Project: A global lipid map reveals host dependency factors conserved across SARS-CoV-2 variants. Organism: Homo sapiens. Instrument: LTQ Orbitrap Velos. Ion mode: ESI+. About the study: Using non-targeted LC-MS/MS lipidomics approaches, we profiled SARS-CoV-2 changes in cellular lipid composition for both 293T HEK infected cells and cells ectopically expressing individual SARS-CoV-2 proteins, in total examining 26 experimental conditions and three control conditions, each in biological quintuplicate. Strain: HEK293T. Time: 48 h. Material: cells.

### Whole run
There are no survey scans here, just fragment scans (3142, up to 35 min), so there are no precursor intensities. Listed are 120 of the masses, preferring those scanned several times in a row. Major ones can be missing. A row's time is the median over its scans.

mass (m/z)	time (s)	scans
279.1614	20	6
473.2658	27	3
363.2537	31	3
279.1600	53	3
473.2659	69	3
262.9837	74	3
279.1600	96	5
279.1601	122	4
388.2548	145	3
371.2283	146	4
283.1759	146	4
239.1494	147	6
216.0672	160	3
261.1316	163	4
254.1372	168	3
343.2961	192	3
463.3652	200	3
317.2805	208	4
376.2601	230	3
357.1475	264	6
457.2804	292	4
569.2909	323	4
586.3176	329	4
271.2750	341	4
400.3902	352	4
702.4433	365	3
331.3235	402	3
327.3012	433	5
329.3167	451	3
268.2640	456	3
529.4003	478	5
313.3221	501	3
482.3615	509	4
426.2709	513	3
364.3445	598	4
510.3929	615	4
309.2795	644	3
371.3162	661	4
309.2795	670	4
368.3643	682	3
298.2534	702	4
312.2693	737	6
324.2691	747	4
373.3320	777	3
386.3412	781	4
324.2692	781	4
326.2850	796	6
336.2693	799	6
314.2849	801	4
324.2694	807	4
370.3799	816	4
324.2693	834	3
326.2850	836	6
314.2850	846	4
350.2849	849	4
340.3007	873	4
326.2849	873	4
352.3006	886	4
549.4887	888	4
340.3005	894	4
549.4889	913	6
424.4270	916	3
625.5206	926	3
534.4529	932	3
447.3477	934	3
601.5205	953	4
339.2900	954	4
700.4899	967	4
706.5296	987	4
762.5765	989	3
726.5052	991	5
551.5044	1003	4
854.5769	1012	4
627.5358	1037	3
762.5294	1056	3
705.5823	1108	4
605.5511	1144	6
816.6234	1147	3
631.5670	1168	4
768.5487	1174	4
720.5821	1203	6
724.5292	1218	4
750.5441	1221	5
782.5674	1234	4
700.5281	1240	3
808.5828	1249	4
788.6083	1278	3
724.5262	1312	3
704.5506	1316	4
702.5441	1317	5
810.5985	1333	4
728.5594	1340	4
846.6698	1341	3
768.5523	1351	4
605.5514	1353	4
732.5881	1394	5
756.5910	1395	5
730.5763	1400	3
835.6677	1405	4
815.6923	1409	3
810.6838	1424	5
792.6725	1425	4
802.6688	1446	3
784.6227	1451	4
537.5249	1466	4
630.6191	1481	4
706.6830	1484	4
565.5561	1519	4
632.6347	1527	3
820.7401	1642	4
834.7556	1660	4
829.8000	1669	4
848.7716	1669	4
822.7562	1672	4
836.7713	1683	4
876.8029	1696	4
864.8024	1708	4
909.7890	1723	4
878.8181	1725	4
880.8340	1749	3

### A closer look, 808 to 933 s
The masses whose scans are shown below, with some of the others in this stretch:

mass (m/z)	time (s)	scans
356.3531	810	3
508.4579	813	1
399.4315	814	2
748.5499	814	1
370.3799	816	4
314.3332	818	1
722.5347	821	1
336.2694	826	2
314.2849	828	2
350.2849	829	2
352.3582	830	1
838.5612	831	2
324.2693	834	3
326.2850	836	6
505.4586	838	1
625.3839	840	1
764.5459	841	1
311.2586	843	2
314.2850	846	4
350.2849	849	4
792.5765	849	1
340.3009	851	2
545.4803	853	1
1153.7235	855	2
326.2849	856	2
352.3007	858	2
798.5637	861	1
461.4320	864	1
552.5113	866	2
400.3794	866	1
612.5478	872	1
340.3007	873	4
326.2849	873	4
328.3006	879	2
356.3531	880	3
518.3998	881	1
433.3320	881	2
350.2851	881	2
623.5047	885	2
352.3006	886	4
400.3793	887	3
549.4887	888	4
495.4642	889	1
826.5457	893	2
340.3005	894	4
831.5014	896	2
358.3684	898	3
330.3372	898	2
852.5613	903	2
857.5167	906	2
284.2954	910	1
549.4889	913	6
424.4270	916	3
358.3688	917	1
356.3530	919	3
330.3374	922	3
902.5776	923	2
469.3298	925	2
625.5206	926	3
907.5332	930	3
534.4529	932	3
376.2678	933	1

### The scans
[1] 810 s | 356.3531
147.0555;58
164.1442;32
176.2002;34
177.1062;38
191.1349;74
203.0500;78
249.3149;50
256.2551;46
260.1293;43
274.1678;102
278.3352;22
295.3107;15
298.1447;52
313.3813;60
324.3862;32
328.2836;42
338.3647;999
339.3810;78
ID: Best ion formula, uncertain: C22H46NO2+. Much of the strong signal is not assigned to this ion.

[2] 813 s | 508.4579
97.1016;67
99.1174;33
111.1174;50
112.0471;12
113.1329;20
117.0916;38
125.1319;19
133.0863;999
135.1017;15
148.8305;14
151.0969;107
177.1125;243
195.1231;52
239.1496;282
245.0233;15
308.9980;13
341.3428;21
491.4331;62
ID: C28H62NO6+; most likely C28H58O6 as [M+NH4]+. No structure assigned. Class: Organooxygen compounds.
Fragment ions: 97.1016: C7H13+ | 111.1174: C8H15+ | 151.0969: C6H15O4+ | 195.1231: C8H19O5+ | 239.1496: C10H23O6+ | 491.4331: C28H59O6+ loss of NH3
Possible structures for C28H58O6 [M+NH4]+ (probability): 2-[2-[2-[2-(2-octadecoxyethoxy)ethoxy]ethoxy]ethoxy]ethanol, CCCCCCCCCCCCCCCCCCOCCOCCOCCOCCOCCO, p=50% | CCCCCCCCCCCCCCCCCCC(O)COCCOCCOCCOCCO, p=3% | other, p=47%

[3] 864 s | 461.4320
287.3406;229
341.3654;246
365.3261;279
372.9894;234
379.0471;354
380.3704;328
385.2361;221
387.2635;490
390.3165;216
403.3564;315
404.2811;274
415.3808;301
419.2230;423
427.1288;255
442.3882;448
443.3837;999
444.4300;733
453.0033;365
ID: No formula scored well. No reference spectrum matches.

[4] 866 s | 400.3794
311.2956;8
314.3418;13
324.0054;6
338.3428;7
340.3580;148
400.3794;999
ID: Composition C24H50NO3+; not identified further.
Fragment ions: 311.2956: C20H39O2+ loss of C4H11NO | 314.3418: C20H44NO+ loss of C4H6O2 | 338.3428: C22H44NO+ loss of C2H6O2 | 340.3580: C22H46NO+ loss of C2H4O2 | 400.3794: C24H50NO3+ precursor

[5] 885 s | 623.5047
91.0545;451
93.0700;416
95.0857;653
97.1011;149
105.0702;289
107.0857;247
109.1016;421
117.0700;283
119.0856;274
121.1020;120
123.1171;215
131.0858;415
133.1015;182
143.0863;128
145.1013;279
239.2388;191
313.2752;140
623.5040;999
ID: C41H67O4+; most likely C41H68O5 as [M+H-H2O]+. No structure assigned. Class: Glycerolipids.
Fragment ions: 91.0545: C7H7+ | 93.0700: C7H9+ | 95.0857: C7H11+ | 97.1011: C7H13+ | 105.0702: C8H9+ | 107.0857: C8H11+ | 109.1016: C8H13+ | 117.0700: C9H9+ | 119.0856: C9H11+ | 121.1020: C9H13+ | 123.1171: C9H15+ | 131.0858: C10H11+ | 133.1015: C10H13+ | 143.0863: C11H11+ | 145.1013: C11H13+ | 313.2752: C19H37O3+ | 623.5040: C41H67O4+ precursor

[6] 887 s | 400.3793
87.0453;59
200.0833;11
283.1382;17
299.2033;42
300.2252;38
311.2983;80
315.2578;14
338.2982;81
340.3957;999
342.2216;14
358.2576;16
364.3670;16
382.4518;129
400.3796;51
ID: Composition C24H50NO3+; not identified further.

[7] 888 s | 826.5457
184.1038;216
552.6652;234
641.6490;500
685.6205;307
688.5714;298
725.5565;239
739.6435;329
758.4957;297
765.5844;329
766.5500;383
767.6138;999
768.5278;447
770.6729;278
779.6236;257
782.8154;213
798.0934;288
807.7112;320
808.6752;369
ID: Best ion formula, uncertain: C41H81NO13P+. This ion alone may not settle the call. Much of the strong signal is not assigned to this ion.

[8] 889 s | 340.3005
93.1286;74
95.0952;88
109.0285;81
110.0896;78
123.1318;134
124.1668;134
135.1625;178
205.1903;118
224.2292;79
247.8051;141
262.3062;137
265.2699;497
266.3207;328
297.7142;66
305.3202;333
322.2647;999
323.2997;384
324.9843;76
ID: Composition C24H38N+; not identified further. This scan alone may not settle the call. Much of the strong signal is not assigned to this ion.

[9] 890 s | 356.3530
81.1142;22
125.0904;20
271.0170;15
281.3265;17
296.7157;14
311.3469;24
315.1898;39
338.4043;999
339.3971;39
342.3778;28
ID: Composition C22H46NO2+; not identified further. Much of the strong signal is not assigned to this ion.

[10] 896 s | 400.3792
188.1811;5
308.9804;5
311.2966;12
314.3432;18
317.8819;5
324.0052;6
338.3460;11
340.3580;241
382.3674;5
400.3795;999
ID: Composition C24H50NO3+; not identified further. This scan alone may not settle the call.
Fragment ions: 314.3432: C20H44NO+ loss of C4H6O2 | 340.3580: C22H46NO+ loss of C2H4O2 | 400.3795: C24H50NO3+ precursor
Possible structures for C24H46O3 [M+NH4]+ (probability): Lauric anhydride, CCCCCCCCCCCC(=O)OC(=O)CCCCCCCCCCC, p=11% | other, p=89%

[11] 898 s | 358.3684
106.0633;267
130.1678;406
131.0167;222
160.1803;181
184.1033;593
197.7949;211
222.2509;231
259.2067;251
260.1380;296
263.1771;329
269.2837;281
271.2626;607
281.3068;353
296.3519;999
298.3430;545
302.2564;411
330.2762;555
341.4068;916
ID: Composition C22H48NO2+; not identified further.

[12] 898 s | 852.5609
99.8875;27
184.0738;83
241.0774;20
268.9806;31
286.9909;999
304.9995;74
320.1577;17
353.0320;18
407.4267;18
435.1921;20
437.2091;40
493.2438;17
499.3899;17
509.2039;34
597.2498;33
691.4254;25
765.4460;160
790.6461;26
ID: Best ion formula, uncertain: C43H83NO13P+. This ion alone may not settle the call.

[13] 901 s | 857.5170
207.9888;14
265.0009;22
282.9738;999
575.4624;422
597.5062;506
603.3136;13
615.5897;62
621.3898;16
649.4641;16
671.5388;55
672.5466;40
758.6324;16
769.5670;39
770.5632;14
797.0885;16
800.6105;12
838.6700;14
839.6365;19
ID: Tentatively the lipid PI 34:2 (C43H79O13P, [M+Na]+). This scan alone may not settle the call.
Fragment ions: 597.5062: C34H70NaO6+

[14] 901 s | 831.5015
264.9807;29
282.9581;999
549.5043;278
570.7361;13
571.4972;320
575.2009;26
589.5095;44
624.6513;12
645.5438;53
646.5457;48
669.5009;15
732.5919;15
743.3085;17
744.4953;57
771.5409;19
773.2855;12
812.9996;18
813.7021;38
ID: Best ion formula, uncertain: C41H77NaO13P+. This scan alone may not settle the call.

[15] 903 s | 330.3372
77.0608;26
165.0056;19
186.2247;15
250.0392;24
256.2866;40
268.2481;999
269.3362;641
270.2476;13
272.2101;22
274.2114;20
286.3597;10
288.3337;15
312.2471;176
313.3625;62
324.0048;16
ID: Best ion formula, uncertain: C20H44NO2+. Much of the strong signal is not assigned to this ion.

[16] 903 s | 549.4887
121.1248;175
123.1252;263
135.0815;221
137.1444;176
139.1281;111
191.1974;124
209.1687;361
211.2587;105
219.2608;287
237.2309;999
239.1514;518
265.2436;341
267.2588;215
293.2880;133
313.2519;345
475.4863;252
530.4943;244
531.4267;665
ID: Composition C35H65O4+; not identified further. This scan alone may not settle the call. Much of the strong signal is not assigned to this ion.

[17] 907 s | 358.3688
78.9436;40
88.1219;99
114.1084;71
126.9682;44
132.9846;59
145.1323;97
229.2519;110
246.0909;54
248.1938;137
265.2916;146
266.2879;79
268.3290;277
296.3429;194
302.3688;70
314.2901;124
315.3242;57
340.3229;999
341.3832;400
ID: Best ion formula, uncertain: C22H48NO2+.

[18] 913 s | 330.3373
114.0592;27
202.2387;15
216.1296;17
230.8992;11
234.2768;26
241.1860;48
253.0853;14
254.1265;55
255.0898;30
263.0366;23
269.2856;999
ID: Composition C20H44NO2+; not identified further.

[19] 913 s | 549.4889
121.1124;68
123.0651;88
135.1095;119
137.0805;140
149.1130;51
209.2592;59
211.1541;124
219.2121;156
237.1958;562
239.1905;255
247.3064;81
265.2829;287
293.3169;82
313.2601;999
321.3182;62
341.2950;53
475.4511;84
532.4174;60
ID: Composition C35H65O4+; not identified further. This scan alone may not settle the call. Much of the strong signal is not assigned to this ion.

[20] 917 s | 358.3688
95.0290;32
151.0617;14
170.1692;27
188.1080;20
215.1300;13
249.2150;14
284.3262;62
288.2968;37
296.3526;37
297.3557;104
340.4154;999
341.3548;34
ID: Best ion formula, uncertain: C22H48NO2+.

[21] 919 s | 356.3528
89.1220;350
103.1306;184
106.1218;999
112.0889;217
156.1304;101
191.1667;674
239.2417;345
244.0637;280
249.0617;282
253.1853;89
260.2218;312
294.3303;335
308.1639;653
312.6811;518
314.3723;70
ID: Composition C22H46NO2+; not identified further. Much of the strong signal is not assigned to this ion.

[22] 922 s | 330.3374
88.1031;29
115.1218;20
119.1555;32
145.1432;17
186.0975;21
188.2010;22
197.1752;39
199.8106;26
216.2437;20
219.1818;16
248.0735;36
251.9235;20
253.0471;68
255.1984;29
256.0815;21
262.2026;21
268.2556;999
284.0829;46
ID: Best ion formula, uncertain: C20H44NO2+. Much of the strong signal is not assigned to this ion.

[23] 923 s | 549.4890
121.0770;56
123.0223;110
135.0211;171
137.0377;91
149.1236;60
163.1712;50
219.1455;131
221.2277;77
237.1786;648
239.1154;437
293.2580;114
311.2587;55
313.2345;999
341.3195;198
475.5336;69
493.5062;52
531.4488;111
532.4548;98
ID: Composition C35H65O4+; not identified further. This scan alone may not settle the call. Much of the strong signal is not assigned to this ion.

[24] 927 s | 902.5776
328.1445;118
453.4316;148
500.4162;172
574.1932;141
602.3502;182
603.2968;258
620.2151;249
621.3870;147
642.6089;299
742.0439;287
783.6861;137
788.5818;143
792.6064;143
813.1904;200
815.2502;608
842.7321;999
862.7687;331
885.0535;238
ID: Best ion formula, uncertain: C47H85NO13P+. This scan alone may not settle the call. Much of the strong signal is not assigned to this ion.

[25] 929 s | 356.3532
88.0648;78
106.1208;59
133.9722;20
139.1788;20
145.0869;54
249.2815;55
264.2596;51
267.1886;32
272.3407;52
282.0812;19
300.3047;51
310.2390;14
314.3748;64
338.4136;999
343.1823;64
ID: Best ion formula, uncertain: C22H46NO2+. Much of the strong signal is not assigned to this ion.

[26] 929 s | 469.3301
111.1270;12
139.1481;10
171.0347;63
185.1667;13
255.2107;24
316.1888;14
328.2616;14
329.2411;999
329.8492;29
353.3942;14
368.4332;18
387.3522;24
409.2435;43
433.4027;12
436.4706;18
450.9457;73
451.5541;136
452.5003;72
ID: Best ion formula, uncertain: C28H46NaO4+. This scan alone may not settle the call. Much of the strong signal is not assigned to this ion.

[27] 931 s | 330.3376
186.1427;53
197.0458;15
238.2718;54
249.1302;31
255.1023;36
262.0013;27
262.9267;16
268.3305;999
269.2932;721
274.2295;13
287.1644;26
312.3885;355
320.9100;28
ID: Best ion formula, uncertain: C20H44NO2+. Much of the strong signal is not assigned to this ion.

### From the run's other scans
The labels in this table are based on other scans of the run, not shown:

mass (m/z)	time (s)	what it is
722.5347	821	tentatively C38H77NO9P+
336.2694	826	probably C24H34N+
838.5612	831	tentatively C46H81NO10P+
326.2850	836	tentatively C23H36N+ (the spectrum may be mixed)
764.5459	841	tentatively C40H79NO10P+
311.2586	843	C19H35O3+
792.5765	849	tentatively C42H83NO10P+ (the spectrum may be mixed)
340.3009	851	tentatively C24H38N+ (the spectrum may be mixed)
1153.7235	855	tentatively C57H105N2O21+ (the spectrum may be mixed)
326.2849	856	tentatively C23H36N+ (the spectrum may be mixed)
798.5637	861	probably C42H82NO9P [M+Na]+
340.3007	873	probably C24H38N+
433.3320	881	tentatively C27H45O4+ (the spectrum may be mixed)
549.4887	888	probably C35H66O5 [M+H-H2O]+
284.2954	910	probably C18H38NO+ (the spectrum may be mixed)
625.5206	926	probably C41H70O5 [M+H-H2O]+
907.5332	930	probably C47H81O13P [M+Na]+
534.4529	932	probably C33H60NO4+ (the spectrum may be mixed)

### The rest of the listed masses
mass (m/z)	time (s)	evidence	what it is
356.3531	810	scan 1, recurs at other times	tentatively C22H46NO2+ (the spectrum may be mixed) (perhaps background, or a peak's tail)
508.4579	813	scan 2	probably C28H58O6 [M+NH4]+
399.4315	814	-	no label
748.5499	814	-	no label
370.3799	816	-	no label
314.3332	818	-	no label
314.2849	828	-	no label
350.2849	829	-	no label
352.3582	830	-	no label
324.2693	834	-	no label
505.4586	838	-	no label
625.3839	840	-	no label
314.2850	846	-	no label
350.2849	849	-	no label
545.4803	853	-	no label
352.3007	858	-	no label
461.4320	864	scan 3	no label
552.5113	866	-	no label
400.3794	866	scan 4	C24H50NO3+
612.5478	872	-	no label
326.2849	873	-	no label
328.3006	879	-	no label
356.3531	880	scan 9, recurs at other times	probably C22H46NO2+ (the spectrum may be mixed) (perhaps background, or a peak's tail)
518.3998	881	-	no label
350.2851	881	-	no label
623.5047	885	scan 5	probably C41H68O5 [M+H-H2O]+
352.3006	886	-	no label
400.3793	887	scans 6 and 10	C24H50NO3+
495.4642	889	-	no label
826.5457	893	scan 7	tentatively C41H81NO13P+ (the spectrum may be mixed)
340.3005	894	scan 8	probably C24H38N+ (the spectrum may be mixed)
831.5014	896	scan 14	tentatively C41H77NaO13P+
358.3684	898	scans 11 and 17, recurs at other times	probably C22H48NO2+ (perhaps background, or a peak's tail)
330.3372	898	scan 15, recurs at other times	tentatively C20H44NO2+ (the spectrum may be mixed) (perhaps background, or a peak's tail)
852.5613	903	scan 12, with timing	probably [M+NH4]+ of the molecule that gives 857.5167 (tentatively PI 34:2)
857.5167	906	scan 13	tentatively PI 34:2, C43H79O13P [M+Na]+
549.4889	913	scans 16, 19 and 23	probably C35H65O4+ (the spectrum may be mixed)
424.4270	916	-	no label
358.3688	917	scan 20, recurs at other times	tentatively C22H48NO2+ (perhaps background, or a peak's tail)
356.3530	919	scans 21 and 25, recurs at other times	probably C22H46NO2+ (the spectrum may be mixed) (perhaps background, or a peak's tail)
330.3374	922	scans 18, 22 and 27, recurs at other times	probably C20H44NO2+ (perhaps background, or a peak's tail)
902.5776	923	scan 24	tentatively C47H85NO13P+ (the spectrum may be mixed)
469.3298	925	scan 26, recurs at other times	tentatively C28H46NaO4+ (the spectrum may be mixed) (perhaps background, or a peak's tail)
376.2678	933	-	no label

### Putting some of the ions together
- At 906 s, 2 masses probably come from one molecule, tentatively PI 34:2 (C43H79O13P): 857.5167 [M+Na]+ and 852.5613 [M+NH4]+.